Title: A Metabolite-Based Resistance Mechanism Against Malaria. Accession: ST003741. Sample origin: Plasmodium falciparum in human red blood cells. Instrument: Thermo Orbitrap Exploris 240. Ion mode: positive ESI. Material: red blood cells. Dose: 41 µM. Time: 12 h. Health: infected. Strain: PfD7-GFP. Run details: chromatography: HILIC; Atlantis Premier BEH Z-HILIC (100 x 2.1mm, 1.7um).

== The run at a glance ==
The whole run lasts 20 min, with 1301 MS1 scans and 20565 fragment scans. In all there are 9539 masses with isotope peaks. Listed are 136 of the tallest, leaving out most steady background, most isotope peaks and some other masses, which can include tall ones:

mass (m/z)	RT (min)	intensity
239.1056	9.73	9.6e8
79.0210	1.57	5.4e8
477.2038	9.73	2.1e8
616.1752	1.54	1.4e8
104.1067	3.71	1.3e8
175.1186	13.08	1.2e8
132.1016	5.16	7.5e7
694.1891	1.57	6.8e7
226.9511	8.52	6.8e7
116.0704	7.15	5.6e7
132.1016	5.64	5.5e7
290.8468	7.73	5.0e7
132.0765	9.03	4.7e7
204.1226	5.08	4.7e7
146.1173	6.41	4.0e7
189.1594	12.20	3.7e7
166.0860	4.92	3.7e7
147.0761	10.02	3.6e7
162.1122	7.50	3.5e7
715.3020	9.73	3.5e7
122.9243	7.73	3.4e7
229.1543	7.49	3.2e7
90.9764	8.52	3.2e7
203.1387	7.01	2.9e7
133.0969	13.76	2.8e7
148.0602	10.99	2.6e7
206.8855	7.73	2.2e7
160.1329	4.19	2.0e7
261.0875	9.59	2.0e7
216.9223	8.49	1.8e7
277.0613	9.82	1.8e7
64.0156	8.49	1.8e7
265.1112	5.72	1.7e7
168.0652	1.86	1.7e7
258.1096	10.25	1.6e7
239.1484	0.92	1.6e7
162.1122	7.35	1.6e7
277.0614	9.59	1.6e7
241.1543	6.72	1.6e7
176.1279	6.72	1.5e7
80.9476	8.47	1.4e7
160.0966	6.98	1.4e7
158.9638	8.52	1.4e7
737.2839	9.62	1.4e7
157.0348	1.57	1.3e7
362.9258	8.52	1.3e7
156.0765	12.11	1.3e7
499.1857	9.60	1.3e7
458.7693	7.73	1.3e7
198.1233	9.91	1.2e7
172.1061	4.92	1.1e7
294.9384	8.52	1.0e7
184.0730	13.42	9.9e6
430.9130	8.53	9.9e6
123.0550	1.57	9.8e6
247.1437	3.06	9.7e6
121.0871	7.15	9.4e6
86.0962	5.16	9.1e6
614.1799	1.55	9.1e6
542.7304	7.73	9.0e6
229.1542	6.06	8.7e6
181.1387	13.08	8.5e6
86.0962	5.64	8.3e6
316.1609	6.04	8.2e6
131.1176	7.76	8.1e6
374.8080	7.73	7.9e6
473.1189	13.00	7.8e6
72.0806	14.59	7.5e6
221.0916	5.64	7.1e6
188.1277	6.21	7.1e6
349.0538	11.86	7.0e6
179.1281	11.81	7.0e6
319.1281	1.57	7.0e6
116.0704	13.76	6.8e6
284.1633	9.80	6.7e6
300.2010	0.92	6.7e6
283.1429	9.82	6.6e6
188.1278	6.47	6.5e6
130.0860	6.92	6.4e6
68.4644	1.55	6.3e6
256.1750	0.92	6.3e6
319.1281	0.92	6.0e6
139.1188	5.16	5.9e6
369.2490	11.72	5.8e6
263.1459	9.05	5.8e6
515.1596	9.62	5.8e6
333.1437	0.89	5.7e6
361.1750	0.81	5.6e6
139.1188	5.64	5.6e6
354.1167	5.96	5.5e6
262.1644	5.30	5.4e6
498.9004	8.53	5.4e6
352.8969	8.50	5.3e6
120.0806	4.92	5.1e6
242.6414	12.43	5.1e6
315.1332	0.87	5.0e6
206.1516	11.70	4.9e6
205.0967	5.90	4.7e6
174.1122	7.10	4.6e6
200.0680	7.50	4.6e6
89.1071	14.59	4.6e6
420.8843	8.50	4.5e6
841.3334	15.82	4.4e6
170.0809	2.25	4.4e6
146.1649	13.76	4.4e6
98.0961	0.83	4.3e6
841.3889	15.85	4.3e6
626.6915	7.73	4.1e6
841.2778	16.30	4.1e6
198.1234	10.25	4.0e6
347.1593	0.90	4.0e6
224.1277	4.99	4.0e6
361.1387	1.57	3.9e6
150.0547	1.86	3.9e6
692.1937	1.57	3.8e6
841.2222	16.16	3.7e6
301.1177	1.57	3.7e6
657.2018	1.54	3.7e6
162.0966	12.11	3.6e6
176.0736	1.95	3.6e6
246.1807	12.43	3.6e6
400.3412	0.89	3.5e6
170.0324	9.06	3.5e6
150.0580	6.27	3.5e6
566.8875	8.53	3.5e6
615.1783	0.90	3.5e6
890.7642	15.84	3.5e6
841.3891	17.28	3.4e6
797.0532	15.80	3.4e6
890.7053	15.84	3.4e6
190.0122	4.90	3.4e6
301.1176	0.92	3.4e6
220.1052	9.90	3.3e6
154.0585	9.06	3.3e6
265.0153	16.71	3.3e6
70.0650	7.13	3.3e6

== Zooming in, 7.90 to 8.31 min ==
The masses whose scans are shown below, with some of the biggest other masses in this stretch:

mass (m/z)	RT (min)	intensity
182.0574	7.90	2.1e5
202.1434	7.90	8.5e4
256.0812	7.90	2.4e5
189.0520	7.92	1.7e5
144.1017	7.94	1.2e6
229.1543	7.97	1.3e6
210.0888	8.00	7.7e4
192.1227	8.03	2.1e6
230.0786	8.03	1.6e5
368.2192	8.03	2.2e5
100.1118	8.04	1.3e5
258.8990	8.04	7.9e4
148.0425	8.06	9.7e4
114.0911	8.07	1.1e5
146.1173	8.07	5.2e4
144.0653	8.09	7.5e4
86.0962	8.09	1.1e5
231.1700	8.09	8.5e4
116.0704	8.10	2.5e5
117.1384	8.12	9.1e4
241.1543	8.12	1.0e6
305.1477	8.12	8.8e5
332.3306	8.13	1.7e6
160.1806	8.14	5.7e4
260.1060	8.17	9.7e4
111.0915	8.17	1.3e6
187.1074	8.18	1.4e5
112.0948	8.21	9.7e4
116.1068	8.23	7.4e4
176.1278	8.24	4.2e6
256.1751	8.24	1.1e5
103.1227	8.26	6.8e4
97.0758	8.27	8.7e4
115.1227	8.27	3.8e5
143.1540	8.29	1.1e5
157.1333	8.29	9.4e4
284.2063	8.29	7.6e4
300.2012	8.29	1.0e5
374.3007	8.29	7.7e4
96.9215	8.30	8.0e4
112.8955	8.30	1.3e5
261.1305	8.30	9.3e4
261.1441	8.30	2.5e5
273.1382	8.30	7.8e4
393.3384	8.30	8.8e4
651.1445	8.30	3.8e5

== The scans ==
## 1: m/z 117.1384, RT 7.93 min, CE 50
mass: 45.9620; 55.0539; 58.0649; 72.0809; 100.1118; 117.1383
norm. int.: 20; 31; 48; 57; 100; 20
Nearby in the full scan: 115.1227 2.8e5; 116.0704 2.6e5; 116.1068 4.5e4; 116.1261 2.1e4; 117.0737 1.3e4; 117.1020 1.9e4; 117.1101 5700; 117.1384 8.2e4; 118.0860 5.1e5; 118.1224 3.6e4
C6H17N2+; most likely C6H16N2 as [M+H]+. No structure assigned. Class: Organonitrogen compounds.
Peaks: 55.0539 C4H7+; 58.0649 C3H8N+; 72.0809 C4H10N+; 100.1118 C6H14N+; 117.1383 precursor

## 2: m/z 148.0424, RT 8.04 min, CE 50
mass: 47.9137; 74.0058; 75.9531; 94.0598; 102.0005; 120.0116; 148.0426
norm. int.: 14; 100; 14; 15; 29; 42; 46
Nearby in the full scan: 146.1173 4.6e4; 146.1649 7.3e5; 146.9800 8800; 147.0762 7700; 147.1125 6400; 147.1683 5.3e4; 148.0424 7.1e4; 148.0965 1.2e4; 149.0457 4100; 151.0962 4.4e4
The ion is C5H10NO2S+. Class: Carboxylic acids and derivatives.
Peaks: 74.0058 C2H4NS+; 102.0005 C3H4NOS+; 120.0116 C3H6NO2S+; 148.0426 precursor
Possible structures for C5H9NO2S [M+H]+ (probability): ethyl 2-(methylamino)-2-sulfanylideneacetate, CCOC(=O)C(=S)NC (0.14); something else (0.86)

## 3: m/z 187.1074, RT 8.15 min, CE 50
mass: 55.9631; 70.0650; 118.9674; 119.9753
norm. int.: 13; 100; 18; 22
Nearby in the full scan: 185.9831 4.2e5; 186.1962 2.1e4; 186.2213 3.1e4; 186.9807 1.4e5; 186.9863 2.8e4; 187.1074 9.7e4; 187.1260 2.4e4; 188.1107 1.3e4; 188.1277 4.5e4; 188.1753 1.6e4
C8H15N2O3+; most likely C8H14N2O3 as [M+H]+. No structure assigned.
Peaks: 70.0650 C4H8N+
Possible structures for C8H14N2O3 [M+H]+ (probability): H-pro-ala-oh, CC(NC(=O)C1CCCN1)C(=O)O (0.30); Alanyl-proline, CC(N)C(=O)N1CCCC1C(=O)O (0.04); something else (0.66)

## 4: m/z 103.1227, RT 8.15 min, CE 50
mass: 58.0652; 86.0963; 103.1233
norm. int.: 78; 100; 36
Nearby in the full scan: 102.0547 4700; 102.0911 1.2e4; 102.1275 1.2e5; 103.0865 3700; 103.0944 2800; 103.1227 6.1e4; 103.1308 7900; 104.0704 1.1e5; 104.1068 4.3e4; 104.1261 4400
C5H15N2+; most likely C5H14N2 as [M+H]+. No structure assigned. Class: Organonitrogen compounds.
Peaks: 58.0652 C3H8N+; 86.0963 C5H12N+; 103.1233 precursor
Possible structures for C5H14N2 [M+H]+ (probability): Dimethylaminopropylamine, CN(C)CCCN (0.33); N'-ethylpropane-1,3-diamine, CCNCCCN (0.04); something else (0.63)

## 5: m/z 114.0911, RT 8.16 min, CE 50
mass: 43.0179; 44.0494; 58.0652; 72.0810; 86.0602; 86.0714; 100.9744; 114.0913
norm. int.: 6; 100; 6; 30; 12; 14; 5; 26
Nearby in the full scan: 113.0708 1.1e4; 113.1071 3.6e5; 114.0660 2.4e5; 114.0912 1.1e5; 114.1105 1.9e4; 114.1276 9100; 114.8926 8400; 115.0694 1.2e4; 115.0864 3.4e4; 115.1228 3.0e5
The ion is C6H12NO+.
Peaks: 43.0179 C2H3O+; 44.0494 C2H6N+; 58.0652 C3H8N+; 72.0810 C4H10N+; 86.0602 C4H8NO+; 114.0913 precursor

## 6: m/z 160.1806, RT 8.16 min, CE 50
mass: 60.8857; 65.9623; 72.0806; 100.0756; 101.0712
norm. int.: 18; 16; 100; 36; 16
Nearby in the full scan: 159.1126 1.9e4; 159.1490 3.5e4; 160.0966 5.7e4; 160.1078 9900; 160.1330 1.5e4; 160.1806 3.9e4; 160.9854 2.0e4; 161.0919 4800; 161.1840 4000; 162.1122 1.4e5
The ion is C8H22N3+. Class: Organonitrogen compounds.
Peaks: 72.0806 C4H10N+

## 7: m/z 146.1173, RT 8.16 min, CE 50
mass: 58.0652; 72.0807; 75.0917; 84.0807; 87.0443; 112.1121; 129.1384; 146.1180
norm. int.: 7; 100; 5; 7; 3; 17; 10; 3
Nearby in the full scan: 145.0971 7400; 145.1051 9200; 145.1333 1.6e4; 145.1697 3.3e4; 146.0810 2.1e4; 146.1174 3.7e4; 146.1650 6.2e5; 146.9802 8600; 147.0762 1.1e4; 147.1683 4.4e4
The ion is C7H16NO2+. Class: Carboxylic acids and derivatives.
Peaks: 58.0652 C3H8N+; 72.0807 C4H10N+; 84.0807 C5H10N+; 146.1180 precursor

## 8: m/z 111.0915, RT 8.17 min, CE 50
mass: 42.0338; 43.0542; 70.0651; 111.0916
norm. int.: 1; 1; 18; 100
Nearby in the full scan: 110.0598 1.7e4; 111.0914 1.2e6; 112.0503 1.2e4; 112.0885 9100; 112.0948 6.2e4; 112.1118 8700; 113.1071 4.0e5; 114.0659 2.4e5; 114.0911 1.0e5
The ion is C6H11N2+.
Peaks: 42.0338 C2H4N+; 70.0651 C4H8N+; 111.0916 precursor

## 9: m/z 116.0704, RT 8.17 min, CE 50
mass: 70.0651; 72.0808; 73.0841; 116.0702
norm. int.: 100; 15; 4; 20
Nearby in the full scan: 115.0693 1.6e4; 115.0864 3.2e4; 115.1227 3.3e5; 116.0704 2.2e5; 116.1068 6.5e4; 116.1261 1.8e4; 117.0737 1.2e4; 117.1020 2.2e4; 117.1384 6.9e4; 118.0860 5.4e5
C5H9NO2, seen as [M+H]+; assigned to Proline, O=C(O)C1CCCN1. Class: Carboxylic acids and derivatives.
Peaks: 70.0651 C4H8N+ pyrrolinium (proline/pyrrolidine immonium); 72.0808 C4H10N+; 116.0702 precursor
Possible structures for C5H9NO2 [M+H]+ (probability): Proline, O=C(O)C1CCCN1 (0.96); something else (0.04)

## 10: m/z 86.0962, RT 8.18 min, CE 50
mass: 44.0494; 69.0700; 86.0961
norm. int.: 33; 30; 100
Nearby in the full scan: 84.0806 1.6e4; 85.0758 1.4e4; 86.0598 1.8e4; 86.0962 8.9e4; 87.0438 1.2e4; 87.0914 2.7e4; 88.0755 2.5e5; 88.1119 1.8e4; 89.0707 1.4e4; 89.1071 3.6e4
The ion is C5H12N+. Possibly formed in the source.
Peaks: 44.0494 C2H6N+; 69.0700 C5H9+; 86.0961 precursor

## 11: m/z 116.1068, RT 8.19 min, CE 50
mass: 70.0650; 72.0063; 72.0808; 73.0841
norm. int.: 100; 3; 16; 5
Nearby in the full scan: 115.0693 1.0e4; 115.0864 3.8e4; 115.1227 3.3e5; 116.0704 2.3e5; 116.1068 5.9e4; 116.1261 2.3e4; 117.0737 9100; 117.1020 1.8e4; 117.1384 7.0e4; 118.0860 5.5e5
The ion is C6H14NO+.
Peaks: 70.0650 C4H8N+; 72.0808 C4H10N+

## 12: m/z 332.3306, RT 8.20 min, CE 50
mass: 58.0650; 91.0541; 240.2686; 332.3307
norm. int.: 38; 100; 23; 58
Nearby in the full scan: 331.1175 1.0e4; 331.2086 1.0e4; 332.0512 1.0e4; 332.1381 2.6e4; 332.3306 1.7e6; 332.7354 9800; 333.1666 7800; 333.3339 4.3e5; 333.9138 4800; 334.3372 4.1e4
Benzyl-dimethyl-tetradecylammonium, CCCCCCCCCCCCCC[N+](C)(C)Cc1ccccc1 or a close isomer (C23H42N, [M]+). Class: Benzene and substituted derivatives.
Peaks: 58.0650 C3H8N+; 91.0541 C7H7+; 240.2686 C16H34N+; 332.3307 precursor

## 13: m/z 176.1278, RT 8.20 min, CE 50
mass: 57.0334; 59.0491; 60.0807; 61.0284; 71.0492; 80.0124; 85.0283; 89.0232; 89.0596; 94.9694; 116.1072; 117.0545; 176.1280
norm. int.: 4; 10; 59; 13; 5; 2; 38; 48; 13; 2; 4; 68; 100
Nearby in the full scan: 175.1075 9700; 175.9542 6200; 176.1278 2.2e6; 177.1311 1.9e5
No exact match. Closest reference: Carnitine, C[N+](C)(C)CC(O)CC(=O)[O-] ([M+H]+ 162.1125), shifted by +14.0157 (+CH2). That gives C8H17NO3 ([M+H]+). The scaffold is a hypothesis.
Peaks: 57.0334 C3H5O+; 60.0807 C3H10N+; 61.0284 C2H5O2+; 71.0492 C4H7O+; 85.0283 C4H5O2+; 116.1072 C6H14NO+; 117.0545 C5H9O3+; 176.1280 precursor

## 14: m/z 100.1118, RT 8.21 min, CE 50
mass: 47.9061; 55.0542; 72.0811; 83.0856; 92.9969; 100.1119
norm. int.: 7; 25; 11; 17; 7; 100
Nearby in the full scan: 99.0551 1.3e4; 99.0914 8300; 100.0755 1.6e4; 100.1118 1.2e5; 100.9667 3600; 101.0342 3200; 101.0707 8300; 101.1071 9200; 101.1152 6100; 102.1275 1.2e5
The ion is C6H14N+. Class: Organonitrogen compounds.
Peaks: 55.0542 C4H7+; 72.0811 C4H10N+; 83.0856 C6H11+; 100.1119 precursor

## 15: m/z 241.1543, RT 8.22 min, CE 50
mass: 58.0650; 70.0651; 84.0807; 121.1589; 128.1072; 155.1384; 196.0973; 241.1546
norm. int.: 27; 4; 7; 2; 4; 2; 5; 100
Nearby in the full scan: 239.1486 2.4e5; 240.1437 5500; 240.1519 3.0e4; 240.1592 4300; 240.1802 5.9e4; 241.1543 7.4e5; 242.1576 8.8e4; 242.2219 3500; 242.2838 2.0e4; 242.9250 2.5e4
The ion is C12H21N2O3+. Class: Carboxylic acids and derivatives.
Peaks: 58.0650 C3H8N+; 70.0651 C4H8N+; 84.0807 C5H10N+; 128.1072 C7H14NO+; 196.0973 C10H14NO3+; 241.1546 precursor

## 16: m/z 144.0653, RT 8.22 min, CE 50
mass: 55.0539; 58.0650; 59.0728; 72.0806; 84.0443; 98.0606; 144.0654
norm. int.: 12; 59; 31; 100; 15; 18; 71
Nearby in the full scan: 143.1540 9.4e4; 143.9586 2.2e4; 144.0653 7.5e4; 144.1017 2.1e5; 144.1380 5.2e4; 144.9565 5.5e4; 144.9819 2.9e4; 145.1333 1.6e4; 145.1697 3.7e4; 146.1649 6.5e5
The ion is C6H10NO3+.
Peaks: 55.0539 C4H7+; 58.0650 C3H8N+; 72.0806 C4H10N+; 84.0443 C4H6NO+; 98.0606 C5H8NO+; 144.0654 precursor

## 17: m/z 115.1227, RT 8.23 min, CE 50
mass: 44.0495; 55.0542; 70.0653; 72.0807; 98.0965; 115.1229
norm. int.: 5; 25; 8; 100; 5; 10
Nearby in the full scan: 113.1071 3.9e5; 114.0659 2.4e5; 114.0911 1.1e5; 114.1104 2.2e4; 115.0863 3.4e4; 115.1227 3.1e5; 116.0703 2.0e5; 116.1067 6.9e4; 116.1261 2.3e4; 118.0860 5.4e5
C6H15N2+; most likely C6H14N2 as [M+H]+. No structure assigned.
Peaks: 44.0495 C2H6N+; 55.0542 C4H7+; 70.0653 C4H8N+; 72.0807 C4H10N+; 98.0965 C6H12N+; 115.1229 precursor
Possible structures for C6H14N2 [M+H]+ (probability): 2,4,5-trimethylimidazolidine, CC1NC(C)C(C)N1 (0.05); 2-methyl-1,3-diazepane, CC1NCCCCN1 (0.04); N'-ethenylbutane-1,4-diamine, C=CNCCCCN (0.04); 2-(aziridin-1-yl)-2-methylpropan-1-amine, CC(C)(CN)N1CC1 (0.03); something else (0.84)

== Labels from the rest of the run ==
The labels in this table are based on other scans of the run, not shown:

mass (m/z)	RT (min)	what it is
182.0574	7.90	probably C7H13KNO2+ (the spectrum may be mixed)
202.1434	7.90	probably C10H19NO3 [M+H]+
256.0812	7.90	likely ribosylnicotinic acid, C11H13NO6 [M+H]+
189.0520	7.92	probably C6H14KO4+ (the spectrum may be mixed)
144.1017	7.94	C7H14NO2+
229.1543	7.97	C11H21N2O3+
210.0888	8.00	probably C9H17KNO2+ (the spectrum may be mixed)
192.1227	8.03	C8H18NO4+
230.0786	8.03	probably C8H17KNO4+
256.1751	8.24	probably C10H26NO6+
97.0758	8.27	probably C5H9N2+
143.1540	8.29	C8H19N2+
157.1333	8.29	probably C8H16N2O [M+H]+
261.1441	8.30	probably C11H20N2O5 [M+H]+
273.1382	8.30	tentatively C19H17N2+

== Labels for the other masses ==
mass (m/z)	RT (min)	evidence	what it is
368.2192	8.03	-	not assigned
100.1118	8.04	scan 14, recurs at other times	C6H14N+ (perhaps background, or a peak's tail)
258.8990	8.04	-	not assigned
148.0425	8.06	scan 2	C5H10NO2S+
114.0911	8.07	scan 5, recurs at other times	C6H12NO+ (perhaps background, or a peak's tail)
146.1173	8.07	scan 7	C7H16NO2+
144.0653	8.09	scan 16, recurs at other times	C6H10NO3+ (perhaps background, or a peak's tail)
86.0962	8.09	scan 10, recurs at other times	C5H12N+ (perhaps background, or a peak's tail)
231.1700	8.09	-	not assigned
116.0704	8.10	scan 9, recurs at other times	Proline, C5H9NO2 [M+H]+ (perhaps background, or a peak's tail)
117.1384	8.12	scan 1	probably C6H16N2 [M+H]+
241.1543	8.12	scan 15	C12H21N2O3+
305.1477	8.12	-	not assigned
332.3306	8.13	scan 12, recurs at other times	Benzyl-dimethyl-tetradecylammonium or an isomer, C23H42N [M]+, usually a lab contaminant (perhaps background, or a peak's tail)
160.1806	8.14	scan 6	C8H22N3+
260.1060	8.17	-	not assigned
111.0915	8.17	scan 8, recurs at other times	C6H11N2+ (perhaps background, or a peak's tail)
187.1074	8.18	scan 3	probably C8H14N2O3 [M+H]+
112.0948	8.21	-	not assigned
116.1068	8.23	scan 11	C6H14NO+
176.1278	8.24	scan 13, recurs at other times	probably C8H17NO3 [M+H]+ (perhaps background, or a peak's tail)
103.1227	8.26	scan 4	probably C5H14N2 [M+H]+
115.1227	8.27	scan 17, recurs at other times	probably C6H14N2 [M+H]+ (perhaps background, or a peak's tail)
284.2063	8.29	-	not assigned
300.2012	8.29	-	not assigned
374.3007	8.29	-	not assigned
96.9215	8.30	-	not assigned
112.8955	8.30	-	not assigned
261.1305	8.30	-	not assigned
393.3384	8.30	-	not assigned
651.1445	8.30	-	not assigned